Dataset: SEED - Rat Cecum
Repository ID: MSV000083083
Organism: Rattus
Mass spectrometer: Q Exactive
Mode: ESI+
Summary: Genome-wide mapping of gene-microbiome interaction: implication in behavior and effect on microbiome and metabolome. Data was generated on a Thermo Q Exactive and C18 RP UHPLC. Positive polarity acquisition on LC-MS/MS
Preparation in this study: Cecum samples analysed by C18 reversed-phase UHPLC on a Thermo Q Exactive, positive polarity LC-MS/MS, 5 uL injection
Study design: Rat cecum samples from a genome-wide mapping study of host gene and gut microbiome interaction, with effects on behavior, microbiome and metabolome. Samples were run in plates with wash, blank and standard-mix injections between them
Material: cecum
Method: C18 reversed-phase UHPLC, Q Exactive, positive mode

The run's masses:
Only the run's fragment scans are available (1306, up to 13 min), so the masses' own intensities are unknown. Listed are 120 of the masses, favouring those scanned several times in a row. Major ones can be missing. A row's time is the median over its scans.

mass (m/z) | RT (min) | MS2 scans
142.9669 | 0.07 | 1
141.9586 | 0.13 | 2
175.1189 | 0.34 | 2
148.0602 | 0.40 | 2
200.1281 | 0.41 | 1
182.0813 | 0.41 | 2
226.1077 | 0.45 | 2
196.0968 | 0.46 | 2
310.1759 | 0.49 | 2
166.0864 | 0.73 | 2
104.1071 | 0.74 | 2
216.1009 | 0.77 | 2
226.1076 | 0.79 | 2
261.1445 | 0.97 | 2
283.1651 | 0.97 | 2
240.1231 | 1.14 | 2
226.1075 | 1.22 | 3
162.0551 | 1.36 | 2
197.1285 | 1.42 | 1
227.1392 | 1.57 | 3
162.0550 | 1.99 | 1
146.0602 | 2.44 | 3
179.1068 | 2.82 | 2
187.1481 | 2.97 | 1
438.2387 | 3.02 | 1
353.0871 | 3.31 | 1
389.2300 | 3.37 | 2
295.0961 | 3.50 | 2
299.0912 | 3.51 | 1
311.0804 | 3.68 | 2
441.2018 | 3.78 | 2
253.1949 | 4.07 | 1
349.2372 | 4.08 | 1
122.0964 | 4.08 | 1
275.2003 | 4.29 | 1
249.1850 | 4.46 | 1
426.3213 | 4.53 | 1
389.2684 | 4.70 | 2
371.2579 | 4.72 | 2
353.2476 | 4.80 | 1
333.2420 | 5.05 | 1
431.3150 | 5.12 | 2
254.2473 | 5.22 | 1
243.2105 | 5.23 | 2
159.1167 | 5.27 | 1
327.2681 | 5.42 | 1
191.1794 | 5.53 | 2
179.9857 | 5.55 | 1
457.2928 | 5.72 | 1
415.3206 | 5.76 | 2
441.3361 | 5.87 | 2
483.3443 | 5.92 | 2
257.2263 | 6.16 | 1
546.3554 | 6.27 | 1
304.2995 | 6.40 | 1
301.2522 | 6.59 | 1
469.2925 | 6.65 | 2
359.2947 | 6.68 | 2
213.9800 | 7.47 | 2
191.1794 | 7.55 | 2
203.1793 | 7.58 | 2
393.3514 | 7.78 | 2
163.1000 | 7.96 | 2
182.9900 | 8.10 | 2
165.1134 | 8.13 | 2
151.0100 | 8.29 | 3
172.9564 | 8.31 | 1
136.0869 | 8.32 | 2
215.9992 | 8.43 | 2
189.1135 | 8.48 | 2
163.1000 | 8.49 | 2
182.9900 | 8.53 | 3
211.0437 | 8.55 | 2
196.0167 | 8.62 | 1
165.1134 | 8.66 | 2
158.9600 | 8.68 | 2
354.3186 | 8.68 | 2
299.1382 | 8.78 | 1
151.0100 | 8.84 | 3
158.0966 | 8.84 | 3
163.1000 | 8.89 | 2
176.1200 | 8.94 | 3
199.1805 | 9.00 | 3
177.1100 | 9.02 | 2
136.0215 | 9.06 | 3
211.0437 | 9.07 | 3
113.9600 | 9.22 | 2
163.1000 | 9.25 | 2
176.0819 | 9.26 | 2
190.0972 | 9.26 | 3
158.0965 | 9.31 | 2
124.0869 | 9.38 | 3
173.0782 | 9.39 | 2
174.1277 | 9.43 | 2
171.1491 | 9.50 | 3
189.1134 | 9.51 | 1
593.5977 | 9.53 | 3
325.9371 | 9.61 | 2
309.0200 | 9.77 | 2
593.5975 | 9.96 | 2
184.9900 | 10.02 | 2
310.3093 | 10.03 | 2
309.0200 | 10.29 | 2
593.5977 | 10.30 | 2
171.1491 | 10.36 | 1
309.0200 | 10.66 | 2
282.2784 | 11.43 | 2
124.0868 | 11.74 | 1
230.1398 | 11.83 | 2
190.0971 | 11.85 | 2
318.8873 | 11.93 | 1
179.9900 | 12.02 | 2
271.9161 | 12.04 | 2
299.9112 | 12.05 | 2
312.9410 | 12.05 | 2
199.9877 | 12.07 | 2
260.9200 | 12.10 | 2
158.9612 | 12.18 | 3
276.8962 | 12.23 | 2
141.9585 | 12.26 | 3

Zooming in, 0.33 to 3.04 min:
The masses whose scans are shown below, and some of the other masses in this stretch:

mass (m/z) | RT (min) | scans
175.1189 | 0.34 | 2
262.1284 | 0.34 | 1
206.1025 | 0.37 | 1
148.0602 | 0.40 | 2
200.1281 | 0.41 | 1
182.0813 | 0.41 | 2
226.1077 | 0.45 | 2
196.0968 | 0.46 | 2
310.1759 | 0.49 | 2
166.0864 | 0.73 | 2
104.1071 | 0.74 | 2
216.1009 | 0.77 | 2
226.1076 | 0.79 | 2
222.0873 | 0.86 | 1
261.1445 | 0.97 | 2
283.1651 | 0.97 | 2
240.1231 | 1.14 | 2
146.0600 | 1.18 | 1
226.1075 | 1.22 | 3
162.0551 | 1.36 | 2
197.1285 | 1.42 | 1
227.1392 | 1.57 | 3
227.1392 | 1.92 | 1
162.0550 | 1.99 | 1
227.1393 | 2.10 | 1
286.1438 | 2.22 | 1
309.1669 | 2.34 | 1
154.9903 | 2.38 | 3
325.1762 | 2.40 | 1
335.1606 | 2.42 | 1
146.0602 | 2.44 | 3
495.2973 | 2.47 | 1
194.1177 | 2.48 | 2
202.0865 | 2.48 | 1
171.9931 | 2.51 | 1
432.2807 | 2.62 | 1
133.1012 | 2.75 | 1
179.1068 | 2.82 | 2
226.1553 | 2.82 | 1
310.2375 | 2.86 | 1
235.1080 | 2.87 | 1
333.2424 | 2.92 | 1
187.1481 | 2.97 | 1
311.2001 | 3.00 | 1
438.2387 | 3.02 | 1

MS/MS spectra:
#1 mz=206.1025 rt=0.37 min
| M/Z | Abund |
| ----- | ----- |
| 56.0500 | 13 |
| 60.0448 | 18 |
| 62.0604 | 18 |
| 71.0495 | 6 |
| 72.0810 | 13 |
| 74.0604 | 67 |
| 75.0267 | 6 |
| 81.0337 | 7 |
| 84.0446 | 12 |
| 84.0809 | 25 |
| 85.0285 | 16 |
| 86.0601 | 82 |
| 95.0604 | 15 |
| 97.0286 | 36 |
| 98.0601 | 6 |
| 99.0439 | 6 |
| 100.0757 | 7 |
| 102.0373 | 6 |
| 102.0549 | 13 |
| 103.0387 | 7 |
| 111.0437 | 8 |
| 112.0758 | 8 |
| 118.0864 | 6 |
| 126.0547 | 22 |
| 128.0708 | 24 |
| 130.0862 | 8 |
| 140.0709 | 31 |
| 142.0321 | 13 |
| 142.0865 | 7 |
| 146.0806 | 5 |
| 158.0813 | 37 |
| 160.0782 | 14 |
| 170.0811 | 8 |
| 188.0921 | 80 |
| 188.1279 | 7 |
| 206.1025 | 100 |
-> Ion formula C8H16NO5+; adduct and structure open. (p = 0.99).
Peak assignments:
- 206.1025 precursor
- 188.0921 C8H14NO4+ loss of H2O
- 170.0811 C8H12NO3+ loss of 2 H2O
- 158.0813 C7H12NO3+ loss of CH4O2
- 146.0806 C6H12NO3+ loss of C2H4O2
- 142.0865 C7H12NO2+ loss of CH2O2 + H2O
- 140.0709 C7H10NO2+
- 130.0862 C6H12NO2+ loss of C2H4O3
- 128.0708 C6H10NO2+ loss of C2H6O3
- 126.0547 C6H8NO2+
- 118.0864 C5H12NO2+ loss of C3H4O3
- 112.0758 C6H10NO+ loss of C2H6O4
- 111.0437 C6H7O2+
- 103.0387 C4H7O3+
- 102.0549 C4H8NO2+
- 100.0757 C5H10NO+
- 99.0439 C5H7O2+
- 98.0601 C5H8NO+
- 97.0286 C5H5O2+
- 86.0601 C4H8NO+
- 85.0285 C4H5O2+
- 84.0809 C5H10N+
- 84.0446 C4H6NO+
- 81.0337 C5H5O+
- 74.0604 C3H8NO+
- 72.0810 C4H10N+
- 71.0495 C4H7O+
- 62.0604 C2H8NO+
- 60.0448 C2H6NO+
- 56.0500 C3H6N+

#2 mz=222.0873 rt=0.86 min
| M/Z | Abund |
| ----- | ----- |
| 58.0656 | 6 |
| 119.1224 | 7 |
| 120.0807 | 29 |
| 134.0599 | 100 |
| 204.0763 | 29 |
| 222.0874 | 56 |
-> Tentative composition C10H12N3O3+. (p = 0.64).
Peak assignments:
- 222.0874 precursor
- 204.0763 C10H10N3O2+ loss of H2O
- 134.0599 C8H8NO+ loss of C2H4N2O2
- 120.0807 C8H10N+
- 58.0656 C3H8N+

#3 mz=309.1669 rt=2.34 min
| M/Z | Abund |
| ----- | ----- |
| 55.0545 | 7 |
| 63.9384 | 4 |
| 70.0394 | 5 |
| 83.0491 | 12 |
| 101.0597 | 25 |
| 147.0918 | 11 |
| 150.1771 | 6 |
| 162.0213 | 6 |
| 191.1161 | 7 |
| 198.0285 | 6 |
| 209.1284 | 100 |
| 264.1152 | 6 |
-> Low-mass fragments fit 147.0918 C9H11N2+, 101.0597 C5H9O2+, 83.0491 C5H7O+, 55.0545 C4H7+. Formula candidates: C13H21N6O3+, score 0.31.

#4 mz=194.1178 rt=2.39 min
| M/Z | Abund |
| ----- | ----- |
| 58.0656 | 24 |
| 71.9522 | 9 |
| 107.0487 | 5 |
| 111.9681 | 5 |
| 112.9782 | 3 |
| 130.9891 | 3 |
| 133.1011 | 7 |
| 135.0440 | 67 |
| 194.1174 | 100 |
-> [M]+ of C11H16NO2; best candidate, uncertain: (4-carboxyphenyl)methyl-trimethylazanium, C[N+](C)(C)Cc1ccc(C(=O)O)cc1. (p = 0.57).
Peak assignments:
- 194.1174 precursor
- 135.0440 C8H7O2+ loss of C3H9N
- 133.1011 C10H13+ loss of CH3NO2
- 107.0487 C7H7O+ loss of C4H9NO
- 58.0656 C3H8N+
Ranked candidates for C11H16NO2 [M]+:
- (4-carboxyphenyl)methyl-trimethylazanium, C[N+](C)(C)Cc1ccc(C(=O)O)cc1 57%
- (3-carboxyphenyl)methyl-trimethylazanium, C[N+](C)(C)Cc1cccc(C(=O)O)c1 6%
- other 37%

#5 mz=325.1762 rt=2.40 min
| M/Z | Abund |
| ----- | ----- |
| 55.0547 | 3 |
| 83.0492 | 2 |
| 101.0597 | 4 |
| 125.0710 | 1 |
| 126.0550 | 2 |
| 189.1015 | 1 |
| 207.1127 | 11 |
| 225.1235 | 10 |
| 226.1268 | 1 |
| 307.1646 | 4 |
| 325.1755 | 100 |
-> Tentative composition C16H25N2O5+. This scan alone may not settle the call. (p = 0.75).
Peak assignments:
- 325.1755 precursor
- 307.1646 C16H23N2O4+ loss of H2O
- 225.1235 C11H17N2O3+
- 207.1127 C11H15N2O2+
- 189.1015 C11H13N2O+
- 126.0550 C6H8NO2+
- 125.0710 C6H9N2O+
- 101.0597 C5H9O2+
- 83.0492 C5H7O+
- 55.0547 C4H7+

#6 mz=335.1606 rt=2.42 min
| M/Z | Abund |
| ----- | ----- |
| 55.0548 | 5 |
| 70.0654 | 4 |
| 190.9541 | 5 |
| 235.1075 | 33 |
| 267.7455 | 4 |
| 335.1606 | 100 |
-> Tentative composition C17H23N2O5+. This scan alone may not settle the call. (p = 0.70).
Peak assignments:
- 335.1606 precursor
- 235.1075 C12H15N2O3+
- 70.0654 C4H8N+
- 55.0548 C4H7+
Ranked candidates for C17H22N2O5 [M+H]+:
- tert-butyl 2-(4-nitrobenzoyl)piperidine-1-carboxylate, CC(C)(C)OC(=O)N1CCCCC1C(=O)c1ccc([N+](=O)[O-])cc1 14%
- other 86%

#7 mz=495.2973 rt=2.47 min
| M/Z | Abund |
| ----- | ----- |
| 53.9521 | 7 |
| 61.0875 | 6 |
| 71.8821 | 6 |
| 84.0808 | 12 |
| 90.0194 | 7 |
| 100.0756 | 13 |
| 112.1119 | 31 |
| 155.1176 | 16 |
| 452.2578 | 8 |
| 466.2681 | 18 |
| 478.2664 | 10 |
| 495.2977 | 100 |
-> Ion C28H39N4O4+, likely [M+H]+ of C28H38N4O4; structure open. (p = 0.86).
Peak assignments:
- 495.2977 precursor
- 155.1176 C8H15N2O+
- 112.1119 C7H14N+
- 100.0756 C5H10NO+
- 90.0194 C2H4NO3+
- 84.0808 C5H10N+
Ranked candidates for C28H38N4O4 [M+H]+:
- O=C1CC2NCCCNCCCCN(CCCN1)C(=O)CCc1ccc(O)c(c1)Oc1ccc2cc1 (in silico) 13%
- O=C1CC(c2ccc(O)cc2)NCCCNCCCCN(C(=O)C=Cc2ccc(O)cc2)CCCN1 3%
- other 84%

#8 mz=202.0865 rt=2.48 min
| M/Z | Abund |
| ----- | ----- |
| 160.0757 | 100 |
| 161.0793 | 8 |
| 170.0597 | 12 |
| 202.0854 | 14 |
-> Ion formula C12H12NO2+; adduct and structure open. (p = 1.00). Class: Indoles and derivatives.
Peak assignments:
- 202.0854 precursor
- 170.0597 C11H8NO+ loss of CH4O
- 160.0757 C10H10NO+ loss of C2H2O

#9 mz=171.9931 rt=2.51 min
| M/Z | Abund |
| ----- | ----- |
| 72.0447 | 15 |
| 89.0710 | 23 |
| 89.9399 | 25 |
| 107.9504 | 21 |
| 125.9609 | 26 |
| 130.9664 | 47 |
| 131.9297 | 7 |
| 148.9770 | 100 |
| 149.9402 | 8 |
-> Likely inorganic or metal-containing ion. (p = 0.80)

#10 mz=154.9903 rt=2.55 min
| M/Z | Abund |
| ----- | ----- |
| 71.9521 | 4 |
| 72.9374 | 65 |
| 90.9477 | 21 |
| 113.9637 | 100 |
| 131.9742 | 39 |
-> Likely inorganic or metal-containing ion. (p = 0.80)

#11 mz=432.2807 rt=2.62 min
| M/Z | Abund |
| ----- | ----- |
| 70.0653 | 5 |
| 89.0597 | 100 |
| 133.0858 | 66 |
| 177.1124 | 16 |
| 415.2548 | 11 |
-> [M+NH4]+ of C18H38O10, probably Nonaethylene glycol, OCCOCCOCCOCCOCCOCCOCCOCCOCCO. (p = 0.87). Class: Organooxygen compounds.
Peak assignments:
- 415.2548 C18H39O10+ loss of NH3
- 177.1124 C8H17O4+
- 133.0858 C6H13O3+
- 89.0597 C4H9O2+
Ranked candidates for C18H38O10 [M+NH4]+:
- Nonaethylene glycol, OCCOCCOCCOCCOCCOCCOCCOCCOCCO 87%
- other 13%

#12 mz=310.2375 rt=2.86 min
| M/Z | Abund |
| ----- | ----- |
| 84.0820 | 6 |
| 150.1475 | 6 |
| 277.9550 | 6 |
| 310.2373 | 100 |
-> Tentative composition C18H32NO3+. This scan alone may not settle the call.

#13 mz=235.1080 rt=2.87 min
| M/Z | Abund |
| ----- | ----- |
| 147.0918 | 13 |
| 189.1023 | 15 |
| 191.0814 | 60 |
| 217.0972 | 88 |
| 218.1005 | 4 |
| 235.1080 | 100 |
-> [M+H]+ of C12H14N2O3; best candidate, uncertain: 4-(2-hydroxyethyl)-6,7-dimethyl-1H-quinoxaline-2,3-dione, Cc1cc2[nH]c(=O)c(=O)n(CCO)c2cc1C. (p = 0.56).
Peak assignments:
- 235.1080 precursor
- 217.0972 C12H13N2O2+ loss of H2O
- 191.0814 C10H11N2O2+ loss of C2H4O
- 189.1023 C11H13N2O+ loss of CH2O2
- 147.0918 C9H11N2+ loss of C3H4O3
Ranked candidates for C12H14N2O3 [M+H]+:
- 4-(2-hydroxyethyl)-6,7-dimethyl-1H-quinoxaline-2,3-dione, Cc1cc2[nH]c(=O)c(=O)n(CCO)c2cc1C 56%
- other 44%

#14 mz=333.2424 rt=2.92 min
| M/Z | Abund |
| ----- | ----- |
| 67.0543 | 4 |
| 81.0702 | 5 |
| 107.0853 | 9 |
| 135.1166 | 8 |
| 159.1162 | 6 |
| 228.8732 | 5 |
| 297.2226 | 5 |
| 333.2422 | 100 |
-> Ion C21H33O3+, likely [M+H]+ of C21H32O3; structure open. (p = 0.70). Class: Steroids and steroid derivatives.
Peak assignments:
- 333.2422 precursor
- 159.1162 C12H15+
- 135.1166 C10H15+
- 107.0853 C8H11+
- 81.0702 C6H9+
- 67.0543 C5H7+

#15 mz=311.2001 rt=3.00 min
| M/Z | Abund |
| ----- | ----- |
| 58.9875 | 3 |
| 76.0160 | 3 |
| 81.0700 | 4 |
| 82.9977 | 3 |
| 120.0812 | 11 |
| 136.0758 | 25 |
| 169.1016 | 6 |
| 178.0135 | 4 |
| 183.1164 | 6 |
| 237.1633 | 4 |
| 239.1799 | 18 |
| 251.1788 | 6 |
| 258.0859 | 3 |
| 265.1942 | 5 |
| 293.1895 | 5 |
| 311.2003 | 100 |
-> Neutral losses: H2O to 293.1895, CH2O2 to 265.1942, C2H4O2 to 251.1788. Low-mass fragments fit 169.1016 C13H13+, 120.0812 C8H10N+, 81.0700 C6H9+. Often a marker: 120.0812 (phenylalanine immonium); isomers are possible.

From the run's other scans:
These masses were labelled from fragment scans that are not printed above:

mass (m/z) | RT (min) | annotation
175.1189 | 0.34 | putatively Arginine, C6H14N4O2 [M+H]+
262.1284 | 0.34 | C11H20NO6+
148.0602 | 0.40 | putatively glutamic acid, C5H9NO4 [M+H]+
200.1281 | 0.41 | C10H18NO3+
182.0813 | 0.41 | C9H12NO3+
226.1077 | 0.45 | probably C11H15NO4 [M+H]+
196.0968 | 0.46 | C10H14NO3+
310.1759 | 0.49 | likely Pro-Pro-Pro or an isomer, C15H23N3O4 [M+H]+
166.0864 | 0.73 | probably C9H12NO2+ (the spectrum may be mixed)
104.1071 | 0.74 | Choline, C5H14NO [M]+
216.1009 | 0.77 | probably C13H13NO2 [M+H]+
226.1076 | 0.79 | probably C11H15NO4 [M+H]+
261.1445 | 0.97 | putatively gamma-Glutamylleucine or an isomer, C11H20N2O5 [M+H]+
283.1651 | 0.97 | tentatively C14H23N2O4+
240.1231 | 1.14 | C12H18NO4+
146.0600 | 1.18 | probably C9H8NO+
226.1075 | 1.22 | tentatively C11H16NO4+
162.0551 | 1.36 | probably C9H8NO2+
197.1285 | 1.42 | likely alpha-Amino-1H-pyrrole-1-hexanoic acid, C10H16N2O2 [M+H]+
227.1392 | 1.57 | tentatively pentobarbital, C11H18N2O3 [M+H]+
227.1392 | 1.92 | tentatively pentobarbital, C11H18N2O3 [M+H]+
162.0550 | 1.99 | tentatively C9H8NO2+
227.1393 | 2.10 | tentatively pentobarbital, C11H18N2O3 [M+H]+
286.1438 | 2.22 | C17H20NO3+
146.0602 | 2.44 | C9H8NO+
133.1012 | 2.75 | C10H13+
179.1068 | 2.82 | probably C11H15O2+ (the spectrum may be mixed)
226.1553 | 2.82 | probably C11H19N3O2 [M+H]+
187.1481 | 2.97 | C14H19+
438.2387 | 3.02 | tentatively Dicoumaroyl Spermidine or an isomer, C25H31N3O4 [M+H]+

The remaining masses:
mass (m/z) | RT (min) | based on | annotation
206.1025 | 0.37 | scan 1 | C8H16NO5+
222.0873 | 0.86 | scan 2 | tentatively C10H12N3O3+
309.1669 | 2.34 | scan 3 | unlabelled
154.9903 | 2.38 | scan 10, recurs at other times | probably an inorganic or metal-containing ion (perhaps background, or a peak's tail)
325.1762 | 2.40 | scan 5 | tentatively C16H25N2O5+
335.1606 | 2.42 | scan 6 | tentatively C17H23N2O5+
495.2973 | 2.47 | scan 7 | probably C28H38N4O4 [M+H]+
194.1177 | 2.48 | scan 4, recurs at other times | tentatively (4-carboxyphenyl)methyl-trimethylazanium, C11H16NO2 [M]+, usually a lab contaminant (perhaps background, or a peak's tail)
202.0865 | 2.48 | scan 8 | C12H12NO2+
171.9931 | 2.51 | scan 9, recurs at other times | probably an inorganic or metal-containing ion (perhaps background, or a peak's tail)
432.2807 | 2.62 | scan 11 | likely Nonaethylene glycol, C18H38O10 [M+NH4]+, usually a lab contaminant
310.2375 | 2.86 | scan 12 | tentatively C18H32NO3+
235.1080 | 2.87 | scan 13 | tentatively 4-(2-hydroxyethyl)-6,7-dimethyl-1H-quinoxaline-2,3-dione, C12H14N2O3 [M+H]+
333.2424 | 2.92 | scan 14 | probably C21H32O3 [M+H]+
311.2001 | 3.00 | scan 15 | unlabelled